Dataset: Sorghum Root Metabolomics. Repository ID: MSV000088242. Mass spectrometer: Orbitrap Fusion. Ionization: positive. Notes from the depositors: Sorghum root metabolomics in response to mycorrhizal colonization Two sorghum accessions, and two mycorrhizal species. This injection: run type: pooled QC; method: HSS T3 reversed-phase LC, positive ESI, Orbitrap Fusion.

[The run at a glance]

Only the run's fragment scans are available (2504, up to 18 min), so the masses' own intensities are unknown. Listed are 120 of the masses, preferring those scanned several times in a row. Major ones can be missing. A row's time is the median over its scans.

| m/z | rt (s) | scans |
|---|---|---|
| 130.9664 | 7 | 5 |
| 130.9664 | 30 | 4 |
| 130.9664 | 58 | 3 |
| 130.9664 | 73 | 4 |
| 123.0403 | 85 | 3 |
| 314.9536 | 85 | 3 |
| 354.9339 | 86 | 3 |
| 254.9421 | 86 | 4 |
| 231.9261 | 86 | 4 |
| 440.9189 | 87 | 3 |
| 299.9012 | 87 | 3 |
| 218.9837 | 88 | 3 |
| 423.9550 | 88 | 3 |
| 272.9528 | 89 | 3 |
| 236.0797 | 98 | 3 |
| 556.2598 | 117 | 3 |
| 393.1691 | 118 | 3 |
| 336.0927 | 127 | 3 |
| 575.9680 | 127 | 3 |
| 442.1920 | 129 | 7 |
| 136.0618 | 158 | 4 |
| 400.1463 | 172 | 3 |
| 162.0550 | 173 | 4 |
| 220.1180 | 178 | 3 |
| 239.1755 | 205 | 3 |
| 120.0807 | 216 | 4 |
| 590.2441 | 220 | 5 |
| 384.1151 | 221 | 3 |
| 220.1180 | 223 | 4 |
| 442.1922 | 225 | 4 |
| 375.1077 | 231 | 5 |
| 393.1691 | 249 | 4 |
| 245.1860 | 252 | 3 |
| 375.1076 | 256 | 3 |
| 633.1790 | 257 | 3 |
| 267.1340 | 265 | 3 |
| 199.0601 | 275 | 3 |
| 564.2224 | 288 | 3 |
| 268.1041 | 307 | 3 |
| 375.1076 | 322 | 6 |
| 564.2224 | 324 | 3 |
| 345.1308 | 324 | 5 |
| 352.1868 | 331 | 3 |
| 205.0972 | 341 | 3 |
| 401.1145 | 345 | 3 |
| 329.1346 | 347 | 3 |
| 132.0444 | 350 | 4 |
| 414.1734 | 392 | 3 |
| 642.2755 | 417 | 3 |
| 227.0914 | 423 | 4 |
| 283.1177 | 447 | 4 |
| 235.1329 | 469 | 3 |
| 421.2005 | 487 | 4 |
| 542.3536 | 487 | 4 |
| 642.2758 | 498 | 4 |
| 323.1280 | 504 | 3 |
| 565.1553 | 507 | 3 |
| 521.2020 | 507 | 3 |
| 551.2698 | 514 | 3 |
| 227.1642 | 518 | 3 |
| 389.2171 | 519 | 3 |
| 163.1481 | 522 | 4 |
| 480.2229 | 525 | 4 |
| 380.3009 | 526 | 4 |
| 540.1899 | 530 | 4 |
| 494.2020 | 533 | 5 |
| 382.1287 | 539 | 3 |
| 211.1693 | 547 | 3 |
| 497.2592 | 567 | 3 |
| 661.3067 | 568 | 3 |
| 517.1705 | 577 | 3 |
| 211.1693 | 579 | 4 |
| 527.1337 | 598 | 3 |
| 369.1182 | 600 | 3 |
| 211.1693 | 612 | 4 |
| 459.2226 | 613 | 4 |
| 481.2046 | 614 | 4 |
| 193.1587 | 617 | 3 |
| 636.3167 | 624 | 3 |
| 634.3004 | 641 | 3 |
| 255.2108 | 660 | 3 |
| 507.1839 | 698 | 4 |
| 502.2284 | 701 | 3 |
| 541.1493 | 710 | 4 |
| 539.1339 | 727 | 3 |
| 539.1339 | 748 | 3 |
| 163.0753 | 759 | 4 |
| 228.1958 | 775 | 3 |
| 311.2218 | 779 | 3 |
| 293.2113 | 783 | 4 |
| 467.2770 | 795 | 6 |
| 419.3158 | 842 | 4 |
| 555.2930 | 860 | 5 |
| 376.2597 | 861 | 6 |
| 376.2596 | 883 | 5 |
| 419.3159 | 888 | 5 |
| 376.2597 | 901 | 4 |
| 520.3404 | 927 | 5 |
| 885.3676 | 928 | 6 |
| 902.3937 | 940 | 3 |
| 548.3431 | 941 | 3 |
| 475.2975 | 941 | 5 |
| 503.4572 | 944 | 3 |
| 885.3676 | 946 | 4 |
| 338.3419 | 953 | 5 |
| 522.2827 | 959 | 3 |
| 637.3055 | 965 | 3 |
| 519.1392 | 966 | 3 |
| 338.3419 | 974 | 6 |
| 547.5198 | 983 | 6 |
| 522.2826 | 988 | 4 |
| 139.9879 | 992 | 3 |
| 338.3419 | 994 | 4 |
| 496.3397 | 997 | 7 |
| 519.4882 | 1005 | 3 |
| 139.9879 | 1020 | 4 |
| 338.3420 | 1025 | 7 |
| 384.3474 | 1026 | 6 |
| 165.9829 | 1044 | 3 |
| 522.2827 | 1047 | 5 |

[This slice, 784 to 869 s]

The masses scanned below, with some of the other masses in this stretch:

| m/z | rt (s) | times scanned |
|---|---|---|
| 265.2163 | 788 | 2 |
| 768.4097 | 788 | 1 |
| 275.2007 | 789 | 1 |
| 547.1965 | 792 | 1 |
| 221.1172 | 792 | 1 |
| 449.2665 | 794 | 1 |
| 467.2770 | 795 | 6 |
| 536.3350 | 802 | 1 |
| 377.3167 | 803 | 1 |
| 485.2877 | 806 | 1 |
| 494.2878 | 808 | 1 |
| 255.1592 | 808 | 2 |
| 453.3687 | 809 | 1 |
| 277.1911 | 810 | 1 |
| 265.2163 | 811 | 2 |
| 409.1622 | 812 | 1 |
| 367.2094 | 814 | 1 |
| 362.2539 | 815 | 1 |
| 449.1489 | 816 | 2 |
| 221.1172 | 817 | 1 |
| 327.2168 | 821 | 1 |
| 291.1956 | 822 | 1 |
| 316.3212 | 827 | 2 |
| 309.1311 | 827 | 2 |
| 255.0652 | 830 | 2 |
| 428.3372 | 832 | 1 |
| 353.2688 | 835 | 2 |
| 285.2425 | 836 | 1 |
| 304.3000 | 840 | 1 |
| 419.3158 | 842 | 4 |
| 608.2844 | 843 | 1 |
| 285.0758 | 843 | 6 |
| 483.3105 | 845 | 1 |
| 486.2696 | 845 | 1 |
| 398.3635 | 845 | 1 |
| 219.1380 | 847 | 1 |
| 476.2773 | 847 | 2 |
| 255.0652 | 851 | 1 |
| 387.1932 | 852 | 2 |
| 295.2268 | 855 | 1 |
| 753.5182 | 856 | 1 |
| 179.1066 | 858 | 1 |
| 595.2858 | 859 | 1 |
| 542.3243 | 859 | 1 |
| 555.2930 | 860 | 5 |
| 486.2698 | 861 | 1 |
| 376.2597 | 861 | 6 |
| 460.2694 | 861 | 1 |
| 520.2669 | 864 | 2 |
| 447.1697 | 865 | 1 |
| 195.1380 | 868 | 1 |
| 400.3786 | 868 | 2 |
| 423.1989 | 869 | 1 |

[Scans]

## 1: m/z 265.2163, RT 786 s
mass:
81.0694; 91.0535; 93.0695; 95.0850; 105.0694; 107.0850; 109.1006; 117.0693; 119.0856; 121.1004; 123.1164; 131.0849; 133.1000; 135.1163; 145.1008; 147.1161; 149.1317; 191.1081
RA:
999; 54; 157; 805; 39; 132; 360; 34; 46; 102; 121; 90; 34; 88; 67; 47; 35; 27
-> The ion is C17H29O2+.
Peaks:
147.1161 C11H15+
145.1008 C11H13+
135.1163 C10H15+
131.0849 C10H11+
123.1164 C9H15+
121.1004 C9H13+
119.0856 C9H11+
109.1006 C8H13+
107.0850 C8H11+
95.0850 C7H11+
93.0695 C7H9+
91.0535 C7H7+
81.0694 C6H9+

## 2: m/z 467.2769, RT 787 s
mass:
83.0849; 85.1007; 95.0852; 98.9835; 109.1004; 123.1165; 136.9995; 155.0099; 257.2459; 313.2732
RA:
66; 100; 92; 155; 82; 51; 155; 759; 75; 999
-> The ion is C22H44O8P+. Likely class: Glycerophospholipids.
Peaks:
313.2732 C19H37O3+
257.2459 C16H33O2+
155.0099 C3H8O5P+
136.9995 C3H6O4P+
123.1165 C9H15+
109.1004 C8H13+
98.9835 H4O4P+
95.0852 C7H11+
85.1007 C6H13+
83.0849 C6H11+

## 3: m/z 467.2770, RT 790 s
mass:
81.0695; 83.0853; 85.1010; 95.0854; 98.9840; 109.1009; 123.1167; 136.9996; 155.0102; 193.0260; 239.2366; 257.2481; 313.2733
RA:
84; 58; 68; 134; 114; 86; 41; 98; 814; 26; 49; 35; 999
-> The ion is C22H44O8P+. Likely class: Glycerophospholipids.
Peaks:
313.2733 C19H37O3+
239.2366 C16H31O+
155.0102 C3H8O5P+
136.9996 C3H6O4P+
123.1167 C9H15+
109.1009 C8H13+
98.9840 H4O4P+
95.0854 C7H11+
85.1010 C6H13+
83.0853 C6H11+
81.0695 C6H9+

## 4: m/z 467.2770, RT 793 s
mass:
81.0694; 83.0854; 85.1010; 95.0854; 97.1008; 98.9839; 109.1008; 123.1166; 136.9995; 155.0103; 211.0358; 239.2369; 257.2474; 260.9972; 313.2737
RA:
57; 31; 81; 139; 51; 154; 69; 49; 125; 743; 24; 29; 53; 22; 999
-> The ion is C22H44O8P+. Likely class: Glycerophospholipids.
Peaks:
313.2737 C19H37O3+
257.2474 C16H33O2+
155.0103 C3H8O5P+
136.9995 C3H6O4P+
123.1166 C9H15+
109.1008 C8H13+
98.9839 H4O4P+
97.1008 C7H13+
95.0854 C7H11+
85.1010 C6H13+
81.0694 C6H9+

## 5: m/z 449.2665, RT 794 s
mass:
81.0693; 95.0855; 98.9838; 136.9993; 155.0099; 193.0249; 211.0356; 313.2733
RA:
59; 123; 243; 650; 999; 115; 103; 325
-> The ion is C22H42O7P+. Another ion of the same compound would help confirm this.
Peaks:
313.2733 C19H37O3+
211.0356 C6H12O6P+
193.0249 C6H10O5P+
155.0099 C3H8O5P+
136.9993 C3H6O4P+
98.9838 H4O4P+
95.0855 C7H11+
81.0693 C6H9+

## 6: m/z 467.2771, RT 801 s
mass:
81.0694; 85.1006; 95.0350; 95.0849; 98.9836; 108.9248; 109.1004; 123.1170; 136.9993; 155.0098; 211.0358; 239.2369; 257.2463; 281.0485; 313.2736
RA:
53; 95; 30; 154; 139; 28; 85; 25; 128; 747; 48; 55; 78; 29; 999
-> The ion is C22H44O8P+. Likely class: Glycerophospholipids.
Peaks:
313.2736 C19H37O3+
257.2463 C16H33O2+
239.2369 C16H31O+
211.0358 C6H12O6P+
155.0098 C3H8O5P+
136.9993 C3H6O4P+
109.1004 C8H13+
98.9836 H4O4P+
95.0849 C7H11+
85.1006 C6H13+
81.0694 C6H9+

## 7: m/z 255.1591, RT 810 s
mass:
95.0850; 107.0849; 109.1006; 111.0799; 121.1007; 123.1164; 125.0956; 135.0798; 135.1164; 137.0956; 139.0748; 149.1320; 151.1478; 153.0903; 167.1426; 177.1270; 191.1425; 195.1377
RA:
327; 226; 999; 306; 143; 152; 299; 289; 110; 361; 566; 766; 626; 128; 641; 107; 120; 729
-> The ion is C14H23O4+.
Peaks:
195.1377 C12H19O2+ loss of C2H4O2
191.1425 C13H19O+ loss of CH2O2 + H2O
177.1270 C12H17O+ loss of C2H6O3
167.1426 C11H19O+ loss of C3H4O3
153.0903 C9H13O2+
151.1478 C11H19+
149.1320 C11H17+
139.0748 C8H11O2+
137.0956 C9H13O+
135.1164 C10H15+
135.0798 C9H11O+
125.0956 C8H13O+
123.1164 C9H15+
121.1007 C9H13+
111.0799 C7H11O+
109.1006 C8H13+
107.0849 C8H11+
95.0850 C7H11+

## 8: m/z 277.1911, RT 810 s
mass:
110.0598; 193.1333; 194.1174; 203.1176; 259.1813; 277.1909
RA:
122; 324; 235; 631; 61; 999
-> Likely formula C16H24N2O2 ([M+H]+, ion C16H25N2O2+).
Ranked candidates for C16H24N2O2 [M+H]+:
CC(C)(C)C(=O)Nc1cccc(NC(=O)C(C)(C)C)c1 0.21
CC(C)(C)C(=O)Nc1ccc(NC(=O)C(C)(C)C)cc1 0.09
not listed 0.70
Peaks:
277.1909 C16H25N2O2+ precursor
203.1176 C12H15N2O+ loss of C4H10O
194.1174 C11H16NO2+ loss of C5H9N
193.1333 C11H17N2O+ loss of C5H8O
110.0598 C6H8NO+

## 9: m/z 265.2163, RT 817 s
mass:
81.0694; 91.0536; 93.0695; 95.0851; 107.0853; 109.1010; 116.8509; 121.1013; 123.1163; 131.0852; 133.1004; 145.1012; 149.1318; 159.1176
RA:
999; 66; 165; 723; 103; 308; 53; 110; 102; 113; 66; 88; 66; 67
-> The ion is C17H29O2+.
Peaks:
149.1318 C11H17+
145.1012 C11H13+
133.1004 C10H13+
131.0852 C10H11+
123.1163 C9H15+
121.1013 C9H13+
109.1010 C8H13+
107.0853 C8H11+
95.0851 C7H11+
93.0695 C7H9+
91.0536 C7H7+
81.0694 C6H9+

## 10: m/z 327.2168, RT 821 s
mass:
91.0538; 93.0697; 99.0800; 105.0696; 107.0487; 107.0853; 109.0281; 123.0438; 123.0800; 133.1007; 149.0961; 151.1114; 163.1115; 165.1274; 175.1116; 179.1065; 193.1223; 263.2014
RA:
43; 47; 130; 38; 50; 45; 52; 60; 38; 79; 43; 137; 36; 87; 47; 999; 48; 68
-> The ion is C18H31O5+.
Peaks:
193.1223 C12H17O2+
179.1065 C11H15O2+
175.1116 C12H15O+
165.1274 C11H17O+
151.1114 C10H15O+
149.0961 C10H13O+
133.1007 C10H13+
123.0438 C7H7O2+
109.0281 C6H5O2+
107.0853 C8H11+
107.0487 C7H7O+
99.0800 C6H11O+
93.0697 C7H9+
91.0538 C7H7+

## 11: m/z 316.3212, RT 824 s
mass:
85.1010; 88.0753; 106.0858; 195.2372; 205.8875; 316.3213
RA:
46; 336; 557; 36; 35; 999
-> The ion is C19H42NO2+.
Peaks:
316.3213 C19H42NO2+ precursor
85.1010 C6H13+

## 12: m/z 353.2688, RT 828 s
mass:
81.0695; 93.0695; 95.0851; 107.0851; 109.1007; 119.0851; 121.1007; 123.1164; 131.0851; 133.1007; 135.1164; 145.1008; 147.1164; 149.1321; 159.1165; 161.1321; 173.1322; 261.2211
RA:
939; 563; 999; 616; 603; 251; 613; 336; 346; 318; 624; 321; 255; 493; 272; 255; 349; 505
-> Lipid MG 18:3 (C21H36O4, [M+H]+); chains and positions are not fixed.
Peaks:
261.2211 C18H29O+ loss of C3H8O3
173.1322 C13H17+
161.1321 C12H17+
159.1165 C12H15+
149.1321 C11H17+
147.1164 C11H15+
145.1008 C11H13+
135.1164 C10H15+
133.1007 C10H13+
131.0851 C10H11+
123.1164 C9H15+
121.1007 C9H13+
119.0851 C9H11+
109.1007 C8H13+
107.0851 C8H11+
95.0851 C7H11+
93.0695 C7H9+
81.0695 C6H9+

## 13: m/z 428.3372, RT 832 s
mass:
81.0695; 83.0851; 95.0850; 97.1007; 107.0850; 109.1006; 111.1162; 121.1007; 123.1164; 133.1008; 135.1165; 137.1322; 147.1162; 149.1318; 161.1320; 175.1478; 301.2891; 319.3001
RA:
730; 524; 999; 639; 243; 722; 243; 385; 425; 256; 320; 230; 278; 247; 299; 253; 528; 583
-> The ion is C24H46NO5+.
Peaks:
175.1478 C13H19+
161.1320 C12H17+
149.1318 C11H17+
147.1162 C11H15+
137.1322 C10H17+
135.1165 C10H15+
133.1008 C10H13+
123.1164 C9H15+
121.1007 C9H13+
111.1162 C8H15+
109.1006 C8H13+
107.0850 C8H11+
97.1007 C7H13+
95.0850 C7H11+
83.0851 C6H11+
81.0695 C6H9+

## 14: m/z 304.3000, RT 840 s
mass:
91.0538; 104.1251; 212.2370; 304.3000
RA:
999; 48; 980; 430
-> The ion is C21H38N+. Likely class: Benzene and substituted derivatives.
Peaks:
304.3000 C21H38N+ precursor
212.2370 C14H30N+ loss of C7H8
91.0538 C7H7+

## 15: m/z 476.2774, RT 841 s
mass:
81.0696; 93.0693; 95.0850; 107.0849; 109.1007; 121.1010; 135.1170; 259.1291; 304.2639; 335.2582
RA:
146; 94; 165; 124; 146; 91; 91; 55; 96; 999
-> Lipid: LPE 18:3 (C23H42NO7P, [M+H]+).
Peaks:
259.1291 C9H24O6P+
135.1170 C10H15+
121.1010 C9H13+
109.1007 C8H13+
107.0849 C8H11+
95.0850 C7H11+
93.0693 C7H9+
81.0696 C6H9+

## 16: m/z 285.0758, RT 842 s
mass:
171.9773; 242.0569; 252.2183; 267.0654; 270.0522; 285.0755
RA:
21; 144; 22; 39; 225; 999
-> Likely formula C16H12O5 ([M+H]+, ion C16H13O5+).
Ranked candidates for C16H12O5 [M+H]+:
Acacetin, COc1ccc(-c2cc(=O)c3c(O)cc(O)cc3o2)cc1 0.11
not listed 0.89
Peaks:
285.0755 C16H13O5+ precursor
270.0522 C15H10O5+•
242.0569 C14H10O4+•

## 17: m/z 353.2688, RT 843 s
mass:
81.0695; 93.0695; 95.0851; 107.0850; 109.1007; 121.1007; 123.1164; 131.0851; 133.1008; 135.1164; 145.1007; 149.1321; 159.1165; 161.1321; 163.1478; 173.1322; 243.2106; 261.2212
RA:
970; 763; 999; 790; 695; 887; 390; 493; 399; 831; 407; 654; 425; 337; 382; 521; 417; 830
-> Lipid MG 18:3 (C21H36O4, [M+H]+); chains and positions are not fixed.
Peaks:
261.2212 C18H29O+ loss of C3H8O3
243.2106 C18H27+
173.1322 C13H17+
163.1478 C12H19+
161.1321 C12H17+
159.1165 C12H15+
149.1321 C11H17+
145.1007 C11H13+
135.1164 C10H15+
133.1008 C10H13+
131.0851 C10H11+
123.1164 C9H15+
121.1007 C9H13+
109.1007 C8H13+
107.0850 C8H11+
95.0851 C7H11+
93.0695 C7H9+
81.0695 C6H9+

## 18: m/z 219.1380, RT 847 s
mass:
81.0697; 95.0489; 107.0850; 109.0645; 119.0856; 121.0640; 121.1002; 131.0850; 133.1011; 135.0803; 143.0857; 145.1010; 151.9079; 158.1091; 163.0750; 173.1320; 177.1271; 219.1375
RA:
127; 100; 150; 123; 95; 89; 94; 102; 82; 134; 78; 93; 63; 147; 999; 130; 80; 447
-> The ion is C14H19O2+.
Peaks:
219.1375 C14H19O2+ precursor
177.1271 C12H17O+ loss of C2H2O
173.1320 C13H17+ loss of CH2O2
163.0750 C10H11O2+ loss of C4H8
158.1091 C12H14+•
145.1010 C11H13+ loss of C3H6O2
143.0857 C11H11+ loss of C3H8O2
135.0803 C9H11O+ loss of C5H8O
133.1011 C10H13+ loss of C4H6O2
131.0850 C10H11+ loss of C4H8O2
121.1002 C9H13+ loss of C5H6O2
121.0640 C8H9O+ loss of C6H10O
119.0856 C9H11+
109.0645 C7H9O+
107.0850 C8H11+
95.0489 C6H7O+
81.0697 C6H9+

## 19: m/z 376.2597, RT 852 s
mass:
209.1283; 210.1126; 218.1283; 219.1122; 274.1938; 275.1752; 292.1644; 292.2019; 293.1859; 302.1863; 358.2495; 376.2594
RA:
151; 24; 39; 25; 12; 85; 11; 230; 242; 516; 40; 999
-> The ion is C21H34N3O3+.
Peaks:
376.2594 C21H34N3O3+ precursor
293.1859 C16H25N2O3+ loss of C5H9N
292.2019 C16H26N3O2+ loss of C5H8O
275.1752 C16H23N2O2+
219.1122 C12H15N2O2+
218.1283 C12H16N3O+
210.1126 C11H16NO3+
209.1283 C11H17N2O2+

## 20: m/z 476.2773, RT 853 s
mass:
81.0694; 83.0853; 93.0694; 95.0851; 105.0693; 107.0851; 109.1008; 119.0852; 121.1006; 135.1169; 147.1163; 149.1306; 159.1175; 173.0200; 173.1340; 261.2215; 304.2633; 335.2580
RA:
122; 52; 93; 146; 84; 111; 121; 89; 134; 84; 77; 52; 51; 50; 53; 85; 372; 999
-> lysophosphatidylethanolamine; LPE 18:3; C23H42NO7P; [M+H]+. The chain is known only by its carbons and double bonds.
Peaks:
304.2633 C20H34NO+
173.0200 C3H10O6P+
147.1163 C11H15+
135.1169 C10H15+
121.1006 C9H13+
119.0852 C9H11+
109.1008 C8H13+
107.0851 C8H11+
105.0693 C8H9+
95.0851 C7H11+
93.0694 C7H9+
83.0853 C6H11+
81.0694 C6H9+

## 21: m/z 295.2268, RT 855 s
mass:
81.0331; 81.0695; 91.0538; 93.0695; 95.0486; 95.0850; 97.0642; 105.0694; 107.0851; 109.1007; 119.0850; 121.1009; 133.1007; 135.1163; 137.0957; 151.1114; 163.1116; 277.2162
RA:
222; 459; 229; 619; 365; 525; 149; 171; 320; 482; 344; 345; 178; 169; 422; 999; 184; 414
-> The ion is C18H31O3+.
Peaks:
277.2162 C18H29O2+ loss of H2O
163.1116 C11H15O+
151.1114 C10H15O+
137.0957 C9H13O+
135.1163 C10H15+
133.1007 C10H13+
121.1009 C9H13+
119.0850 C9H11+
109.1007 C8H13+
107.0851 C8H11+
105.0694 C8H9+
97.0642 C6H9O+
95.0850 C7H11+
95.0486 C6H7O+
93.0695 C7H9+
91.0538 C7H7+
81.0695 C6H9+
81.0331 C5H5O+

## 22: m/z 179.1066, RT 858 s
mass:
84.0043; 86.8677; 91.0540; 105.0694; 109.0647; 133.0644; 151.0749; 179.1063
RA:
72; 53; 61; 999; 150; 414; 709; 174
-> Likely formula C11H14O2 ([M+H]+, ion C11H15O2+).
Ranked candidates for C11H14O2 [M+H]+:
Ethyl 3-phenylpropionate, CCOC(=O)CCc1ccccc1 0.14
not listed 0.86
Peaks:
179.1063 C11H15O2+ precursor
151.0749 C9H11O2+ loss of C2H4
133.0644 C9H9O+ loss of C2H6O
109.0647 C7H9O+ loss of C4H6O
105.0694 C8H9+ loss of C3H6O2
91.0540 C7H7+ loss of C4H8O2

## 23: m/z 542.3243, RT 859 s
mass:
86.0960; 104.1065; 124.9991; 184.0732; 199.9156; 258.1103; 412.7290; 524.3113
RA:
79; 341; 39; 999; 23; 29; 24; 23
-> LPC 20:5, C28H48NO7P, [M+H]+; lysophosphatidylcholine by its class-specific fragments. The chain is known only by its carbons and double bonds.
Peaks:
184.0732 C5H15NO4P+
104.1065 C5H14NO+
86.0960 C5H12N+

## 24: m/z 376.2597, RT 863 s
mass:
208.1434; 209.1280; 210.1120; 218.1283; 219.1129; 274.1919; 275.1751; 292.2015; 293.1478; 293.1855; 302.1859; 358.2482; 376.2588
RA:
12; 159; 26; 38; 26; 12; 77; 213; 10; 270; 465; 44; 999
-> The ion is C21H34N3O3+.
Peaks:
376.2588 C21H34N3O3+ precursor
358.2482 C21H32N3O2+ loss of H2O
302.1859 C17H24N3O2+ loss of C4H10O
293.1855 C16H25N2O3+ loss of C5H9N
292.2015 C16H26N3O2+ loss of C5H8O
275.1751 C16H23N2O2+
219.1129 C12H15N2O2+
218.1283 C12H16N3O+
210.1120 C11H16NO3+
209.1280 C11H17N2O2+

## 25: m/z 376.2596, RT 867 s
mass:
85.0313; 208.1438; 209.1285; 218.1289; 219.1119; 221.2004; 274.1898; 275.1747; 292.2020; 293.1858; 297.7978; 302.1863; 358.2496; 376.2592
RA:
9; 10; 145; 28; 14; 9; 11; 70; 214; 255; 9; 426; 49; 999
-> The ion is C21H34N3O3+.
Peaks:
376.2592 C21H34N3O3+ precursor
293.1858 C16H25N2O3+ loss of C5H9N
275.1747 C16H23N2O2+
218.1289 C12H16N3O+
209.1285 C11H17N2O2+

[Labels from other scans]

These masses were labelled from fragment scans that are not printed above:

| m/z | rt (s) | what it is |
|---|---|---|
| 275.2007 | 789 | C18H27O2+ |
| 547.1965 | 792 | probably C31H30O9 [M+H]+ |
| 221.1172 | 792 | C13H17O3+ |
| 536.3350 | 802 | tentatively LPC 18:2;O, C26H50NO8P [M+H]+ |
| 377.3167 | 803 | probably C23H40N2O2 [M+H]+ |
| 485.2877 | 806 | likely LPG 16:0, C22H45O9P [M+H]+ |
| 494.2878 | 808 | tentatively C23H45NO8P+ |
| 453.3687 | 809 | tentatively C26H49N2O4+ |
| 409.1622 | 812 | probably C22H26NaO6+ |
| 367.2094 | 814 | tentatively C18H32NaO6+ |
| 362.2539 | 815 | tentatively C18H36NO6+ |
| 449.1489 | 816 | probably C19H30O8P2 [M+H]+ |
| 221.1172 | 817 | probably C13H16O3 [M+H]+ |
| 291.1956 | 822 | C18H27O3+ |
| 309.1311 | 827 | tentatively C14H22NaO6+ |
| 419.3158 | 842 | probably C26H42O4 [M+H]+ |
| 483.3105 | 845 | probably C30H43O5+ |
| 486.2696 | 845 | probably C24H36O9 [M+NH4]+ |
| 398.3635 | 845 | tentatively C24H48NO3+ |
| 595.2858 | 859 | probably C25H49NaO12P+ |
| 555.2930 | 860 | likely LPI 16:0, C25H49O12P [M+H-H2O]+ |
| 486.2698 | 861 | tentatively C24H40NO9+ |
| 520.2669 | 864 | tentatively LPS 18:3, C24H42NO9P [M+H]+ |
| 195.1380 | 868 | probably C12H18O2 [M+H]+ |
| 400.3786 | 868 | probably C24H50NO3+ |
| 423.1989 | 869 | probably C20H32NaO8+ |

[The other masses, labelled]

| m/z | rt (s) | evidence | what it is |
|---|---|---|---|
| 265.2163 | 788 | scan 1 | C17H29O2+ |
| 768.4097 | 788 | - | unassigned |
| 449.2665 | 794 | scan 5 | probably C22H42O7P+ |
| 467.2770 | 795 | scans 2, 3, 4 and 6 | C22H44O8P+ |
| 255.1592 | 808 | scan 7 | C14H23O4+ |
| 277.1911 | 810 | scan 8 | probably C16H24N2O2 [M+H]+ |
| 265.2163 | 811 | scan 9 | C17H29O2+ |
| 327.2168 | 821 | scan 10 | C18H31O5+ |
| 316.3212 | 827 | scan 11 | C19H42NO2+ |
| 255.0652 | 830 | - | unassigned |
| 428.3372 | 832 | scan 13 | C24H46NO5+ |
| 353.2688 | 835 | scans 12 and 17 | MG 18:3, C21H36O4 [M+H]+ |
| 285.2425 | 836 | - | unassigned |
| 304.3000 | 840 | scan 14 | C21H38N+ |
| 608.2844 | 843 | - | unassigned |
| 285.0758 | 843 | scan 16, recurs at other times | probably C16H12O5 [M+H]+ (perhaps background, or a peak's tail) |
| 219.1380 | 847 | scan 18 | C14H19O2+ |
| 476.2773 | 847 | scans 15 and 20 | LPE 18:3, C23H42NO7P [M+H]+ |
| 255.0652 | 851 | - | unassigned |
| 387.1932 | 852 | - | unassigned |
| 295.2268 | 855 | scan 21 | C18H31O3+ |
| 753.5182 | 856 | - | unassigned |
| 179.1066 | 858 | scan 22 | probably C11H14O2 [M+H]+ |
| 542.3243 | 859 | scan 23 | LPC 20:5, C28H48NO7P [M+H]+ |
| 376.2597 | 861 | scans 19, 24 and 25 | C21H34N3O3+ |
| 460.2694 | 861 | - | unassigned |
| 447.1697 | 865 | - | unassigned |